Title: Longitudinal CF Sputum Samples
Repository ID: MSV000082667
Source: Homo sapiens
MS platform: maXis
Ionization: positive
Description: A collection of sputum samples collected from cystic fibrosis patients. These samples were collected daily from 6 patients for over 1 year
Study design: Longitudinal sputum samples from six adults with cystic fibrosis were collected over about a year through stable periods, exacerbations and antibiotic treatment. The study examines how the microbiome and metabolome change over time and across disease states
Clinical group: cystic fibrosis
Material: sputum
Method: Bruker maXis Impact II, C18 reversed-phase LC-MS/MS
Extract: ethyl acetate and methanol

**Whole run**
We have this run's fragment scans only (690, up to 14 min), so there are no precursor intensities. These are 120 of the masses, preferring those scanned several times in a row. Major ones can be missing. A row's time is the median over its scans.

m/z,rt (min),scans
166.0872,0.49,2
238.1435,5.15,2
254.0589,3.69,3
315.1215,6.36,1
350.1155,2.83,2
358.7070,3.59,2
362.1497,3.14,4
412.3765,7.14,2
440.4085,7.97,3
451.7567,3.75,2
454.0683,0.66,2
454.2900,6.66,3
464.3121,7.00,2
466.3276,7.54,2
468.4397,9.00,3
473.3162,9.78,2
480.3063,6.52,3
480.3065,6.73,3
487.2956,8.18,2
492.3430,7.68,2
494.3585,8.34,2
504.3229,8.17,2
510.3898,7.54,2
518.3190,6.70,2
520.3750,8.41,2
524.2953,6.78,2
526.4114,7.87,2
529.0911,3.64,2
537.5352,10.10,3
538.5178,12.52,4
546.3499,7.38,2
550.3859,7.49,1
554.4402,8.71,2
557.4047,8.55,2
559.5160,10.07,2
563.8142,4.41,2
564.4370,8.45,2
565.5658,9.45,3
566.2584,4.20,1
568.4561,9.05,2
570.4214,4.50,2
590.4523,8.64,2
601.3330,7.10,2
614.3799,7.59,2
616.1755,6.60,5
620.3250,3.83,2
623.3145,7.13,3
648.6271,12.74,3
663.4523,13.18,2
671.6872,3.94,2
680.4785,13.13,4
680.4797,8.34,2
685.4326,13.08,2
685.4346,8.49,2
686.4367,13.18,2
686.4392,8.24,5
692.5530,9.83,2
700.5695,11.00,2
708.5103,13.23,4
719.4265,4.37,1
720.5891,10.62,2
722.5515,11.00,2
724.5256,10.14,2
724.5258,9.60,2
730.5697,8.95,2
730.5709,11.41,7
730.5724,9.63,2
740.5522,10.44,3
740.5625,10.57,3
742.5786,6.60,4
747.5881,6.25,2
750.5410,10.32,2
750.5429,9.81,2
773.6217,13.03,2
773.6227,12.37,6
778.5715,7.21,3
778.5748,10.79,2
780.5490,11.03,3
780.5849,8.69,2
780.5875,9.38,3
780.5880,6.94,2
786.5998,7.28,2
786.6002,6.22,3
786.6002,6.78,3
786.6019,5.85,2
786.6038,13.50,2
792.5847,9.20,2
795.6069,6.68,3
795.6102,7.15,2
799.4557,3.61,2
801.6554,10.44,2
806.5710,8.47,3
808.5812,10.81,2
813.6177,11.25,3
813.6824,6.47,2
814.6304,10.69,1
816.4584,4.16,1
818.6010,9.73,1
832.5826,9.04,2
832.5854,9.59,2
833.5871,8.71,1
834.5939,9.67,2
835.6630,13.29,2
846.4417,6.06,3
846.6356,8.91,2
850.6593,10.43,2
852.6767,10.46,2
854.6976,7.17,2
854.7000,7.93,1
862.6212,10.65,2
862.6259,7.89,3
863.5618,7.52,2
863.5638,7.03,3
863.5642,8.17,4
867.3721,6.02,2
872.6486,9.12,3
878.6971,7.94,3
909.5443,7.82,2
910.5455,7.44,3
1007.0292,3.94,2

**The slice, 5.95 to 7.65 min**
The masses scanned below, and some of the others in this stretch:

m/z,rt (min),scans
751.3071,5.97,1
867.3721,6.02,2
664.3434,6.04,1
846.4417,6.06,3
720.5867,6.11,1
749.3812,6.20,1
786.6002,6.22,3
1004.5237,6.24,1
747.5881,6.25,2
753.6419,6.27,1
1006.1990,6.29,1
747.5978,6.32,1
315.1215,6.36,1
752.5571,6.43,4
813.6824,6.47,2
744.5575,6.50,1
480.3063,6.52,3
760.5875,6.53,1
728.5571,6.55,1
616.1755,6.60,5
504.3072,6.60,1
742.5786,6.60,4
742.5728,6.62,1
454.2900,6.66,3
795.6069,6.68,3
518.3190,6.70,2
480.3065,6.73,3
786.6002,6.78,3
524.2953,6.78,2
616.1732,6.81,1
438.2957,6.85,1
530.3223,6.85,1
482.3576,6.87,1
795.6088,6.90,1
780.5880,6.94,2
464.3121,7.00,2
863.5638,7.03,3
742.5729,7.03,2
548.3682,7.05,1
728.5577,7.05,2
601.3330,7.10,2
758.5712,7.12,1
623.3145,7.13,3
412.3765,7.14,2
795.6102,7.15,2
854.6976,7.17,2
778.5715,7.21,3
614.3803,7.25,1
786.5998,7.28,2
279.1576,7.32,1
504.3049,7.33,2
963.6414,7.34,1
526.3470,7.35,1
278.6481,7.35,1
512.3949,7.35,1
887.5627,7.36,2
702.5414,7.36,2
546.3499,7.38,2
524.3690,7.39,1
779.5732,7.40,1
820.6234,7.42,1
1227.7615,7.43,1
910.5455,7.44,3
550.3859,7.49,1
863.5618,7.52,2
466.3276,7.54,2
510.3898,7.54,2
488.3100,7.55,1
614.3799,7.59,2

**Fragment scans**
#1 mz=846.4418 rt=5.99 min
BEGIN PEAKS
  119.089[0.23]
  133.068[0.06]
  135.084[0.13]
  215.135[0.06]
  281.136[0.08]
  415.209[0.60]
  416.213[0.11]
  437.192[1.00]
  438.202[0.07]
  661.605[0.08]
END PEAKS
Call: Ion formula probably C48H64NO12+. Another ion of the same compound would help confirm this. Estimated probability 0.70.
Peak formulas, by exact mass: 281.136 C15H21O5+; 415.209 C24H31O6+

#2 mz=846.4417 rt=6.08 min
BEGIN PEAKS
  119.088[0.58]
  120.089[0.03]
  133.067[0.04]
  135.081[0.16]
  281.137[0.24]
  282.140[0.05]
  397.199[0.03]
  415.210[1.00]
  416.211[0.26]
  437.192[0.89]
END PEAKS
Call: [2M+NH4]+ of C24H30O6; a weak lead is Austinoneol, C=C1C2(C)CC3=C(C)C4(C=CC(=O)OC4(C)C)CCC3(C)C1(C(=O)OC)C(=O)C2O or something close to it. Another ion of the same compound would help confirm this. Estimated probability 0.51.
Peak formulas, by exact mass: 135.081 C9H11O+; 281.137 C15H21O5+; 415.210 C24H31O6+

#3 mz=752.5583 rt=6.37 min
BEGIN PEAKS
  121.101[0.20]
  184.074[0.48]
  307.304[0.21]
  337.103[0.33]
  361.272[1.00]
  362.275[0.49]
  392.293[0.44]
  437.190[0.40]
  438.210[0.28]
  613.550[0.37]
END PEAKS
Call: Ion formula probably C43H79NO7P+. Estimated probability 0.83.
Peak formulas, by exact mass: 121.101 C9H13+; 361.272 C23H37O3+

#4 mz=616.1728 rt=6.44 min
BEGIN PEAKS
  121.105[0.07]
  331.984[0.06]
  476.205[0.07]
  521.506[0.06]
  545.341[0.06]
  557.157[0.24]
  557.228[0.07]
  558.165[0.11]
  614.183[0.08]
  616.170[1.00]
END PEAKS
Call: Formula: undetermined. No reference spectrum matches.

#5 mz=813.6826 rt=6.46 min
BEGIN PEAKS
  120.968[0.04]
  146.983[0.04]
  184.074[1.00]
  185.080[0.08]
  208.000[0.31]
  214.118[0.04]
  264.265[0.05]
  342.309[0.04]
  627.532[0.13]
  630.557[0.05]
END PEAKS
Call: Probably SM 42:2;O2, C47H93N2O6P, as [M+H]+. Estimated probability 0.75.
Peak formulas, by exact mass: 120.968 C2H2O4P+; 146.983 C4H4O4P+; 208.000 C5H7NO6P+; 630.557 C37H77NO4P+ (loss of C10H17NO2)

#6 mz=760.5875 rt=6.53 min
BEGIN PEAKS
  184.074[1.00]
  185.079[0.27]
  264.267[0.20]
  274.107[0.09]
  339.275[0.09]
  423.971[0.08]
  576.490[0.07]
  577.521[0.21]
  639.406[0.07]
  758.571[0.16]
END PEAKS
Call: [M+H]+ of PC 34:1, C42H82NO8P (rule-based lipid annotation). Only the total of carbons and double bonds is known.
Peak formulas, by exact mass: 264.267 C18H34N+; 274.107 C15H16NO4+; 577.521 C37H69O4+ (loss of C5H14NO4P)

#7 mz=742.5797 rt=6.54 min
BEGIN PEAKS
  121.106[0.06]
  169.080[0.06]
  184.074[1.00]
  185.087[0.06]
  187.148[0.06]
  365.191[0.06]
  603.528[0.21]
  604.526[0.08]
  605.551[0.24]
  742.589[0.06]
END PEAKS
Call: Ion formula probably C42H81NO7P+. A better scan would help confirm this. Estimated probability 0.74.
Peak formulas, by exact mass: 187.148 C14H19+; 604.526 C38H70NO4+ (loss of C4H11O3P); 605.551 C39H73O4+ (loss of C3H8NO3P)

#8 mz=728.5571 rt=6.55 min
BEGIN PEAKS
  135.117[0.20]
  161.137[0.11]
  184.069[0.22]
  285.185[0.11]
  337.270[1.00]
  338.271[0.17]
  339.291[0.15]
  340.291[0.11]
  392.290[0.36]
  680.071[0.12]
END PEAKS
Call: The ion is C41H79NO7P+. Estimated probability 0.96.
Peak formulas, by exact mass: 135.117 C10H15+; 285.185 C19H25O2+; 337.270 C21H37O3+; 392.290 C20H43NO4P+

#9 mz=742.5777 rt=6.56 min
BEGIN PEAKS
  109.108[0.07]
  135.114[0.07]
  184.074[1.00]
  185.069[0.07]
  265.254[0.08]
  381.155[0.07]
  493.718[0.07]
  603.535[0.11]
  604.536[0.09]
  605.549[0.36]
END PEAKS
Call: A weak lead: PC O-34:3, C42H80NO7P, [M+H]+. A better scan would help confirm this. Estimated probability 0.69.
Peak formulas, by exact mass: 265.254 C18H33O+; 603.535 C39H71O4+ (loss of C3H10NO3P); 604.536 C35H75NO4P+ (loss of C7H6O3); 605.549 C39H73O4+ (loss of C3H8NO3P)

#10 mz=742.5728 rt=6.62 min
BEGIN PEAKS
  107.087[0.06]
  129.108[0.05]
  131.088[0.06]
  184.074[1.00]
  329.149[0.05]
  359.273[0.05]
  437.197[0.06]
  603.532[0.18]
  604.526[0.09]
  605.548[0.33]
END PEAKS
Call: Lipid: PC O-34:3 (C42H80NO7P, [M+H]+).
Peak formulas, by exact mass: 329.149 C16H26O5P+; 603.532 C39H71O4+ (loss of C3H10NO3P); 604.526 C38H70NO4+ (loss of C4H11O3P); 605.548 C39H73O4+ (loss of C3H8NO3P)

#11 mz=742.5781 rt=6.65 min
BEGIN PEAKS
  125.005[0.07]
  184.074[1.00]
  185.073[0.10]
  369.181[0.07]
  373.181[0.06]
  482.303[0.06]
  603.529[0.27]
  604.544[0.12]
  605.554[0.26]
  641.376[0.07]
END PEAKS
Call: Ion C42H81NO7P+, likely [M+H]+ of C42H80NO7P; structure open. A better scan would help confirm this. Estimated probability 0.77.
Peak formulas, by exact mass: 605.554 C39H73O4+ (loss of C3H8NO3P)

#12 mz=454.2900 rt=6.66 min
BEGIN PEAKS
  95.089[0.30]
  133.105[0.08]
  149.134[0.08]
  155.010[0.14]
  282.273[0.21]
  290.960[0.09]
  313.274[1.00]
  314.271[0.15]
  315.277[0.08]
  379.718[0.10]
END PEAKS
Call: lysophosphatidylethanolamine; LPE 16:0; C21H44NO7P; [M+H]+.
Peak formulas, by exact mass: 155.010 C3H8O5P+; 313.274 C19H37O3+ (loss of C2H8NO4P)

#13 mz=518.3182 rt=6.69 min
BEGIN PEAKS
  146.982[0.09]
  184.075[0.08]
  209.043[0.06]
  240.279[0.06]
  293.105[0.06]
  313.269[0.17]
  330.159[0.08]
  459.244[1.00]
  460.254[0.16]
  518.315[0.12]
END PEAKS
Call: Probably LPC 16:0, C24H50NO7P, as [M+Na]+. Estimated probability 0.89.
Peak formulas, by exact mass: 459.244 C21H41NaO7P+ (loss of C3H9N); 518.315 precursor

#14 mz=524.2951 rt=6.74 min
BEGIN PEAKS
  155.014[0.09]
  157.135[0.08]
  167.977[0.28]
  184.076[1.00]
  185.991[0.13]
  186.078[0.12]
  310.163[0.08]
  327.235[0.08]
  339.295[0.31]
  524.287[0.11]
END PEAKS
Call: Ion C24H47NO9P+, likely [M+H]+ of C24H46NO9P; structure open. A better scan would help confirm this. Estimated probability 0.90.

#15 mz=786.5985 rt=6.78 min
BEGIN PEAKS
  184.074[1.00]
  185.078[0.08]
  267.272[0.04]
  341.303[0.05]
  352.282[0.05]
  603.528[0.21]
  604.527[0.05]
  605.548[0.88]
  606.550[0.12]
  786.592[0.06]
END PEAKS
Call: Lipid: PC 36:2 (C44H84NO8P, [M+H]+).
Peak formulas, by exact mass: 341.303 C21H41O3+; 352.282 C21H38NO3+; 604.527 C38H70NO4+ (loss of C6H15O4P); 605.548 C39H73O4+ (loss of C5H12NO4P); 786.592 precursor

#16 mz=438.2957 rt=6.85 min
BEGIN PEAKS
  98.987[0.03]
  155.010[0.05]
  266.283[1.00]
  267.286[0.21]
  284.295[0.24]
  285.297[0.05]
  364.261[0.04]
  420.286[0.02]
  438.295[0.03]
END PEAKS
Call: LPE O-16:1, C21H44NO6P, [M+H]+ (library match). The chain is known only by its carbons and double bonds.
Peak formulas, by exact mass: 155.010 C3H8O5P+; 266.283 C18H36N+ (loss of C3H9O6P); 284.295 C18H38NO+ (loss of C3H7O5P); 364.261 C18H39NO4P+ (loss of C3H6O2); 420.286 C21H43NO5P+ (loss of H2O); 438.295 precursor

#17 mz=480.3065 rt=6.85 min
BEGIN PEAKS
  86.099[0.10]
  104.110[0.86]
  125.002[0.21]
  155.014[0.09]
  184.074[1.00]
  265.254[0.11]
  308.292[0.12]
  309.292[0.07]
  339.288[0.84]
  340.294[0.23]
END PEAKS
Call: The ion is C23H47NO7P+. Estimated probability 1.00.
Peak formulas, by exact mass: 265.254 C18H33O+; 308.292 C20H38NO+ (loss of C3H9O6P); 339.288 C21H39O3+ (loss of C2H8NO4P)

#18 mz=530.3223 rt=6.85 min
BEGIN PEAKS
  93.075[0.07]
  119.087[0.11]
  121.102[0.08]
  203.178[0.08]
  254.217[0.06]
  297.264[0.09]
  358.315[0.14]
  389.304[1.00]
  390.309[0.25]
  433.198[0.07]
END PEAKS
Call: Fragments are those of a lysophosphatidylethanolamine. Mass fits LPE 22:4, C27H48NO7P, as [M+H]+. The chain is known only by its carbons and double bonds.
Peak formulas, by exact mass: 121.102 C9H13+; 203.178 C15H23+; 389.304 C25H41O3+ (loss of C2H8NO4P)

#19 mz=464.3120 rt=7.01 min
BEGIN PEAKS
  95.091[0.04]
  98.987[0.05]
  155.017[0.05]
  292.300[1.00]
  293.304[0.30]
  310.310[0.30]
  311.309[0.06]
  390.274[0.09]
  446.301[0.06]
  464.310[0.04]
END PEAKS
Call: Ion C23H47NO6P+, likely [M+H]+ of C23H46NO6P; structure open. Estimated probability 0.95. Likely class: Glycerophospholipids.
Possible structures for C23H46NO6P [M+H]+ (probability): CCCCCC=CCC=CCCCCCCCCNCCOP(=O)(O)OCC(O)CO (in silico) 14%; something else 86%
Peak formulas, by exact mass: 292.300 C20H38N+ (loss of C3H9O6P); 310.310 C20H40NO+ (loss of C3H7O5P); 390.274 C20H41NO4P+ (loss of C3H6O2); 446.301 C23H45NO5P+ (loss of H2O); 464.310 precursor

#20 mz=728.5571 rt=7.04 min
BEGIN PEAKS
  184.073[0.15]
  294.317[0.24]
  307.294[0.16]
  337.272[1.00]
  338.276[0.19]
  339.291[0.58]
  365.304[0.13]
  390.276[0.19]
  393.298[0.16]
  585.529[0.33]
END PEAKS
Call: The ion is C41H79NO7P+. Estimated probability 0.99.
Peak formulas, by exact mass: 294.317 C20H40N+; 337.272 C21H37O3+; 365.304 C23H41O3+; 393.298 C24H41O4+

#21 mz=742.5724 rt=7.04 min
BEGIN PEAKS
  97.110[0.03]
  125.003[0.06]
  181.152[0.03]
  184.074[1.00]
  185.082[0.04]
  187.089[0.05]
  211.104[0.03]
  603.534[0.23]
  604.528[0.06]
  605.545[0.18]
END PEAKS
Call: Lipid: PC O-34:3 (C42H80NO7P, [M+H]+). Sum composition; the individual chains are not resolved.
Peak formulas, by exact mass: 603.534 C39H71O4+ (loss of C3H10NO3P); 604.528 C38H70NO4+ (loss of C4H11O3P)

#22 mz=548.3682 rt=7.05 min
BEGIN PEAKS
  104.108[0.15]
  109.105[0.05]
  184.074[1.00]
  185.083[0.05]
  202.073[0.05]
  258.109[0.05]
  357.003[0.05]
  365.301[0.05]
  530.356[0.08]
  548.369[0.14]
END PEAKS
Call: [M+H]+ of C28H54NO7P. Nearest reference: LPC 20:2; the fit is partial. The chain is known only by its carbons and double bonds.
Peak formulas, by exact mass: 258.109 C8H21NO6P+; 365.301 C23H41O3+ (loss of C5H14NO4P); 530.356 C28H53NO6P+ (loss of H2O); 548.369 precursor

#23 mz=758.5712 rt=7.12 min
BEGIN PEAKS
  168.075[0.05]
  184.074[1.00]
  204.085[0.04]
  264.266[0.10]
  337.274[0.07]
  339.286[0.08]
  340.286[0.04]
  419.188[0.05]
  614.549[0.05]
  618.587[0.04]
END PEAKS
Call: PC 34:2, C42H80NO8P, [M+H]+; phosphatidylcholine by its class-specific fragments.
Peak formulas, by exact mass: 204.085 C8H14NO5+; 264.266 C18H34N+; 337.274 C21H37O3+; 339.286 C21H39O3+; 614.549 C40H72NO3+

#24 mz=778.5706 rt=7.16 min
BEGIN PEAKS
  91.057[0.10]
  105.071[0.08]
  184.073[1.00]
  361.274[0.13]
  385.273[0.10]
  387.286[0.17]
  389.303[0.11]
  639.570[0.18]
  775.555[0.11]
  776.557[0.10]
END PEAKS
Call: Ion formula probably C45H81NO7P+. Estimated probability 0.75. Likely class: Glycerophospholipids.
Peak formulas, by exact mass: 361.274 C23H37O3+; 387.286 C25H39O3+; 389.303 C25H41O3+; 639.570 C43H75O3+ (loss of C2H6NO4P)

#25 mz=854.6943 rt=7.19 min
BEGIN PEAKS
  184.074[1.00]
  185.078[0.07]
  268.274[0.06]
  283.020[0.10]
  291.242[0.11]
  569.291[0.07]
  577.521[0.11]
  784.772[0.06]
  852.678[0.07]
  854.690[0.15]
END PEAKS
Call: [M+H]+ of PC O-42:3, C50H96NO7P (rule-based lipid annotation). Only the total of carbons and double bonds is known.
Peak formulas, by exact mass: 577.521 C37H69O4+; 854.690 precursor

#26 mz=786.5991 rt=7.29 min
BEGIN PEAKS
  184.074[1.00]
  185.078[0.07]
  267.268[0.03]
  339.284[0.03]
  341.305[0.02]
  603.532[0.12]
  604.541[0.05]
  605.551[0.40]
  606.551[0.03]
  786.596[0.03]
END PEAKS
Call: Lipid: PC 36:2 (C44H84NO8P, [M+H]+).
Peak formulas, by exact mass: 603.532 C39H71O4+ (loss of C5H14NO4P); 605.551 C39H73O4+ (loss of C5H12NO4P); 786.596 precursor

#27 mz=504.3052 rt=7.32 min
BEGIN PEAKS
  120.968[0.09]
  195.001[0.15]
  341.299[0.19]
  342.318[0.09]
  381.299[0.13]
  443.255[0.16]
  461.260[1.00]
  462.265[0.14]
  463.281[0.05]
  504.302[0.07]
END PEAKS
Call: Tentative: LPE 18:0 (C23H48NO7P, [M+Na]+).
Peak formulas, by exact mass: 120.968 C2H2O4P+; 195.001 C3H9NaO6P+; 443.255 C21H41NaO6P+ (loss of C2H7NO); 461.260 C21H43NaO7P+ (loss of C2H5N); 504.302 precursor

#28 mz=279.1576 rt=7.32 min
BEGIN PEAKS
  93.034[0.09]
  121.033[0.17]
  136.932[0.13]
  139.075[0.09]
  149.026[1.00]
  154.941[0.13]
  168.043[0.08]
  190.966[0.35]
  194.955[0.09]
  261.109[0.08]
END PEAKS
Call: The ion is C16H23O4+. Much of the strong signal is not assigned to this ion.

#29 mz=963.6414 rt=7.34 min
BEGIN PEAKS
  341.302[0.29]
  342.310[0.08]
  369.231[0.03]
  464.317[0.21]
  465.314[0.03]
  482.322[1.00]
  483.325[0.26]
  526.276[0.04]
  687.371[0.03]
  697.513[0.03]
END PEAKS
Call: Comes out with scan 27, and together they fit one molecule, C23H48NO7P, as [M+Na]+ there and [2M+H]+ here. The ion is then C46H97N2O14P2+.
Peak formulas, by exact mass: 341.302 C21H41O3+

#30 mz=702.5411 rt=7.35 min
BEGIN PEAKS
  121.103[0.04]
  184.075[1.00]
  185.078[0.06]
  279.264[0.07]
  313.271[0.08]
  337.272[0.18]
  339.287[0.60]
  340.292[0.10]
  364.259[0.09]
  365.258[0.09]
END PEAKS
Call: The ion is C39H77NO7P+. Estimated probability 0.96.
Peak formulas, by exact mass: 313.271 C19H37O3+; 337.272 C21H37O3+; 339.287 C21H39O3+; 364.259 C18H39NO4P+

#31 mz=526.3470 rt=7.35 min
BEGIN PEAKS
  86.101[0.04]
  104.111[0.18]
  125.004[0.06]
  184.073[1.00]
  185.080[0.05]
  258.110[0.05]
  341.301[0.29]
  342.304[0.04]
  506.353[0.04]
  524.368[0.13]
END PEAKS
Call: Ion C25H53NO8P+, likely [M+H]+ of C25H52NO8P; structure open. Estimated probability 0.85.
Peak formulas, by exact mass: 185.080 C9H13O4+; 341.301 C21H41O3+ (loss of C4H12NO5P)

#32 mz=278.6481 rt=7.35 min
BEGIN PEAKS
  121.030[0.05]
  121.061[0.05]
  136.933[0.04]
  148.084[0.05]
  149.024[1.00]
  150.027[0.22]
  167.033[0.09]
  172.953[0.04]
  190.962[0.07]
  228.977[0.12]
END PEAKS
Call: Likely inorganic or metal-containing ion. A better scan would help confirm this. Estimated probability 0.78.

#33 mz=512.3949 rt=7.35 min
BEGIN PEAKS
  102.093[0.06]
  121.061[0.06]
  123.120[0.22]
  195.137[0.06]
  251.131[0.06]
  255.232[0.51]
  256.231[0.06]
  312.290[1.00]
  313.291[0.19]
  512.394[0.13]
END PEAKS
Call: Ion formula probably C29H54NO6+. A better scan would help confirm this. Estimated probability 0.79.
Peak formulas, by exact mass: 195.137 C12H19O2+; 255.232 C16H31O2+; 312.290 C19H38NO2+; 512.394 precursor

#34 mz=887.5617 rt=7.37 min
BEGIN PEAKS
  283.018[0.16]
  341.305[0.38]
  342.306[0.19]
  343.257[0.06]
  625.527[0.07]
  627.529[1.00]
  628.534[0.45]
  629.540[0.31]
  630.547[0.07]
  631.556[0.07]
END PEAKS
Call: A weak lead: PI 38:4, C47H83O13P, [M+H]+. Estimated probability 0.52.
Peak formulas, by exact mass: 341.305 C21H41O3+; 625.527 C38H74O4P+

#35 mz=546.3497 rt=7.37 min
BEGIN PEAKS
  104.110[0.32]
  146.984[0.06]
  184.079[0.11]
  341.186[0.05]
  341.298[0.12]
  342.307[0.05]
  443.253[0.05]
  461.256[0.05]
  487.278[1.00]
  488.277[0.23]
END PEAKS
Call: A weak lead: LPC 18:0, C26H54NO7P, [M+Na]+. Estimated probability 0.51.
Peak formulas, by exact mass: 146.984 C4H4O4P+; 341.186 C16H31NaO4P+; 443.253 C21H41NaO6P+ (loss of C5H13NO); 487.278 C23H45NaO7P+ (loss of C3H9N); 488.277 C22H44NNaO7P+ (loss of C4H10)

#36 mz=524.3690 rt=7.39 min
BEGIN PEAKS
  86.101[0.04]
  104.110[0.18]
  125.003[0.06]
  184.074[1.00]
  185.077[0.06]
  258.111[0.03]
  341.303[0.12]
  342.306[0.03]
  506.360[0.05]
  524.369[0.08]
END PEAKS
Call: Elutes with scan 35, and together they fit one molecule, C26H54NO7P, as [M+Na]+ there and [M+H]+ here. So this ion is probably C26H55NO7P+.
Peak formulas, by exact mass: 341.303 C21H41O3+ (loss of C5H14NO4P); 506.360 C26H53NO6P+ (loss of H2O); 524.369 precursor

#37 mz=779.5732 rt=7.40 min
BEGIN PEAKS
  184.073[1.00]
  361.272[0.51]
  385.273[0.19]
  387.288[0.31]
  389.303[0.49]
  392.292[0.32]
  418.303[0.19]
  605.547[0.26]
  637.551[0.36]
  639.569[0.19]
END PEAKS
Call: Ion formula probably C45H81NO7P+.

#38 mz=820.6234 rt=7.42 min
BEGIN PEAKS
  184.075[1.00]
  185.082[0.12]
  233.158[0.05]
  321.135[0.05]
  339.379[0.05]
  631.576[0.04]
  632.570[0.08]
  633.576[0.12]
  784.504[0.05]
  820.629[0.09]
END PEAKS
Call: Probably PC O-40:6, C48H86NO7P, as [M+H]+. Estimated probability 0.75.

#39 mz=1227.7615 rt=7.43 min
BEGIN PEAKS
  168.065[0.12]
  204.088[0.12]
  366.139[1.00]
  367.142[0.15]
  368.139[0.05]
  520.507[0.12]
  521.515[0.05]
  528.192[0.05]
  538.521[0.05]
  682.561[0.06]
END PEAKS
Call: [M+H]+ of C60H110N2O23; a weak lead is CCCCCCCCCCCCCC=CC(O)C(COC1OC(CO)C(OC2OC(CO)C(OC3OC(CO)C(O)C(O)C3NC(C)=O)C(OC3OC(CO)C(O)C(O)C3O)C2O)C(O)C1O)NC(=O)CCCCCCCCCCCCCCC or something close to it. Estimated probability 0.51.
Peak formulas, by exact mass: 168.065 C8H10NO3+; 366.139 C14H24NO10+

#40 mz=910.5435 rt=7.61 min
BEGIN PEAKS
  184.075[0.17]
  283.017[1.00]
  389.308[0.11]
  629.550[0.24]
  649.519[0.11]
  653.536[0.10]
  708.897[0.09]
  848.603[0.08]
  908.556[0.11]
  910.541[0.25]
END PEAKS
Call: A weak lead: PI 38:4, C47H83O13P, [M+Na]+. The selected precursor is its M+1 isotope peak. Estimated probability 0.67.

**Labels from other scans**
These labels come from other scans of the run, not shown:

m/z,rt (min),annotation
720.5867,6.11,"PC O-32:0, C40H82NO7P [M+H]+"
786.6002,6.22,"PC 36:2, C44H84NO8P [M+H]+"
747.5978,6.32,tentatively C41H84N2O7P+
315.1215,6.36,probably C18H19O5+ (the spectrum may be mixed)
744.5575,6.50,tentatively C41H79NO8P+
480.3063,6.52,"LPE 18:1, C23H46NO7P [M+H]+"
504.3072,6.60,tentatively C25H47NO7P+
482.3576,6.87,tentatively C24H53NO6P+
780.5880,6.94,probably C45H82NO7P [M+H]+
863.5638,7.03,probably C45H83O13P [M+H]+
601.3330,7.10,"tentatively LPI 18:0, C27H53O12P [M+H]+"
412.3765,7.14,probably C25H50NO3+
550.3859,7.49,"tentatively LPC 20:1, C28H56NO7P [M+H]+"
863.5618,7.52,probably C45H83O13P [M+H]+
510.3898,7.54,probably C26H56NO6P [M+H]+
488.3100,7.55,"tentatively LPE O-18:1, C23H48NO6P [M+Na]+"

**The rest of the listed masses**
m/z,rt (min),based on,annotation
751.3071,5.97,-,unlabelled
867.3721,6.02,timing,probably [2M+K]+ of the molecule that gives 846.4417 (tentatively Austinoneol or an isomer)
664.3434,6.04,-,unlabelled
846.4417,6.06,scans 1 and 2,"tentatively Austinoneol or an isomer, C24H30O6 [2M+NH4]+"
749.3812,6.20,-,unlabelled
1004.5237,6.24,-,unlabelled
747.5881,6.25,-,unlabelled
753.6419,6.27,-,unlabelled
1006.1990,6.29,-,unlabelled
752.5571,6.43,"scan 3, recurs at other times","tentatively C43H79NO7P+ (perhaps background, or a peak's tail)"
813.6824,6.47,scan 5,"likely SM 42:2;O2, C47H93N2O6P [M+H]+"
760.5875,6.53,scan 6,"PC 34:1, C42H82NO8P [M+H]+"
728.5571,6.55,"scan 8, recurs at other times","C41H79NO7P+ (perhaps background, or a peak's tail)"
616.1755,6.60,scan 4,unlabelled
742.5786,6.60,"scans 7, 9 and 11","tentatively PC O-34:3, C42H80NO7P [M+H]+"
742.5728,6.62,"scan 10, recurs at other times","PC O-34:3, C42H80NO7P [M+H]+ (perhaps background, or a peak's tail)"
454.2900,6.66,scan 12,"LPE 16:0, C21H44NO7P [M+H]+"
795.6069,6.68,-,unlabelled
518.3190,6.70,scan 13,"likely LPC 16:0, C24H50NO7P [M+Na]+"
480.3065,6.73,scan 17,C23H47NO7P+
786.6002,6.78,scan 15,"PC 36:2, C44H84NO8P [M+H]+"
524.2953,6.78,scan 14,probably C24H46NO9P [M+H]+
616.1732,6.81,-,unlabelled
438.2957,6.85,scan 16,"putatively LPE O-16:1, C21H44NO6P [M+H]+"
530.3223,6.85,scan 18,"LPE 22:4, C27H48NO7P [M+H]+"
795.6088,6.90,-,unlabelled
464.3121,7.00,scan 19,probably C23H46NO6P [M+H]+
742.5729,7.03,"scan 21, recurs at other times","PC O-34:3, C42H80NO7P [M+H]+ (perhaps background, or a peak's tail)"
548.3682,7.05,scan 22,"tentatively LPC 20:2 or an isomer, C28H54NO7P [M+H]+"
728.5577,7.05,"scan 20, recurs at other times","C41H79NO7P+ (perhaps background, or a peak's tail)"
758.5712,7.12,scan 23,"PC 34:2, C42H80NO8P [M+H]+"
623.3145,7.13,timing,probably [M+Na]+ of the molecule that gives 601.3330 (tentatively LPI 18:0)
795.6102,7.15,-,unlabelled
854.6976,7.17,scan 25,"PC O-42:3, C50H96NO7P [M+H]+"
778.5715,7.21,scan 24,tentatively C45H81NO7P+
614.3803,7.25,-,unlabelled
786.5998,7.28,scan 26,"PC 36:2, C44H84NO8P [M+H]+"
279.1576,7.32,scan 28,probably C16H23O4+ (the spectrum may be mixed)
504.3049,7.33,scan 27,"tentatively LPE 18:0 or an isomer, C23H48NO7P [M+Na]+"
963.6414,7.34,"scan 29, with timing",probably [2M+H]+ of the molecule that gives 504.3049 (tentatively LPE 18:0 or an isomer)
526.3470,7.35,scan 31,probably C25H52NO8P [M+H]+
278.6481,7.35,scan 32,probably an inorganic or metal-containing ion
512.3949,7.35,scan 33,tentatively C29H54NO6+
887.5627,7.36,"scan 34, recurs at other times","tentatively PI 38:4, C47H83O13P [M+H]+ (perhaps background, or a peak's tail)"
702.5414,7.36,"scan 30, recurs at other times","C39H77NO7P+ (perhaps background, or a peak's tail)"
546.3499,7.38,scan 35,"tentatively LPC 18:0, C26H54NO7P [M+Na]+"
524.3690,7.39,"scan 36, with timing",probably [M+H]+ of the molecule that gives 546.3499 (tentatively LPC 18:0)
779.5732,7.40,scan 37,perhaps an isotope peak of C45H81NO7P+
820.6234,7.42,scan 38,"likely PC O-40:6, C48H86NO7P [M+H]+"
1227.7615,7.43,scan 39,"tentatively CCCCCCCCCCCCCC=CC(O)C(COC1OC(CO)C(OC2OC(CO)C(OC3OC(CO)C(O)C(O)C3NC(C)=O)C(OC3OC(CO)C(O)C(O)C3O)C2O)C(O)C1O)NC(=O)CCCCCCCCCCCCCCC or an isomer, C60H110N2O23 [M+H]+"
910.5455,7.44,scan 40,perhaps an isotope peak of C47H83NaO13P+
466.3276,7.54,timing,probably [M+H]+ of the molecule that gives 488.3100 (tentatively LPE O-18:1)
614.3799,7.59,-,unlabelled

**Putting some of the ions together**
- At 6.06 min, 2 masses probably come from one molecule, tentatively Austinoneol or an isomer (C24H30O6): 846.4417 [2M+NH4]+ and 867.3721 [2M+K]+.
- At 7.10 min, 2 masses probably come from one molecule, tentatively LPI 18:0 (C27H53O12P): 601.3330 [M+H]+ and 623.3145 [M+Na]+.
- At 7.33 min, 2 masses probably come from one molecule, tentatively LPE 18:0 or an isomer (C23H48NO7P): 504.3049 [M+Na]+ and 963.6414 [2M+H]+.
- At 7.38 min, 2 masses probably come from one molecule, tentatively LPC 18:0 (C26H54NO7P): 546.3499 [M+Na]+ and 524.3690 [M+H]+.
- At 7.55 min, 2 masses probably come from one molecule, tentatively LPE O-18:1 (C23H48NO6P): 488.3100 [M+Na]+ and 466.3276 [M+H]+.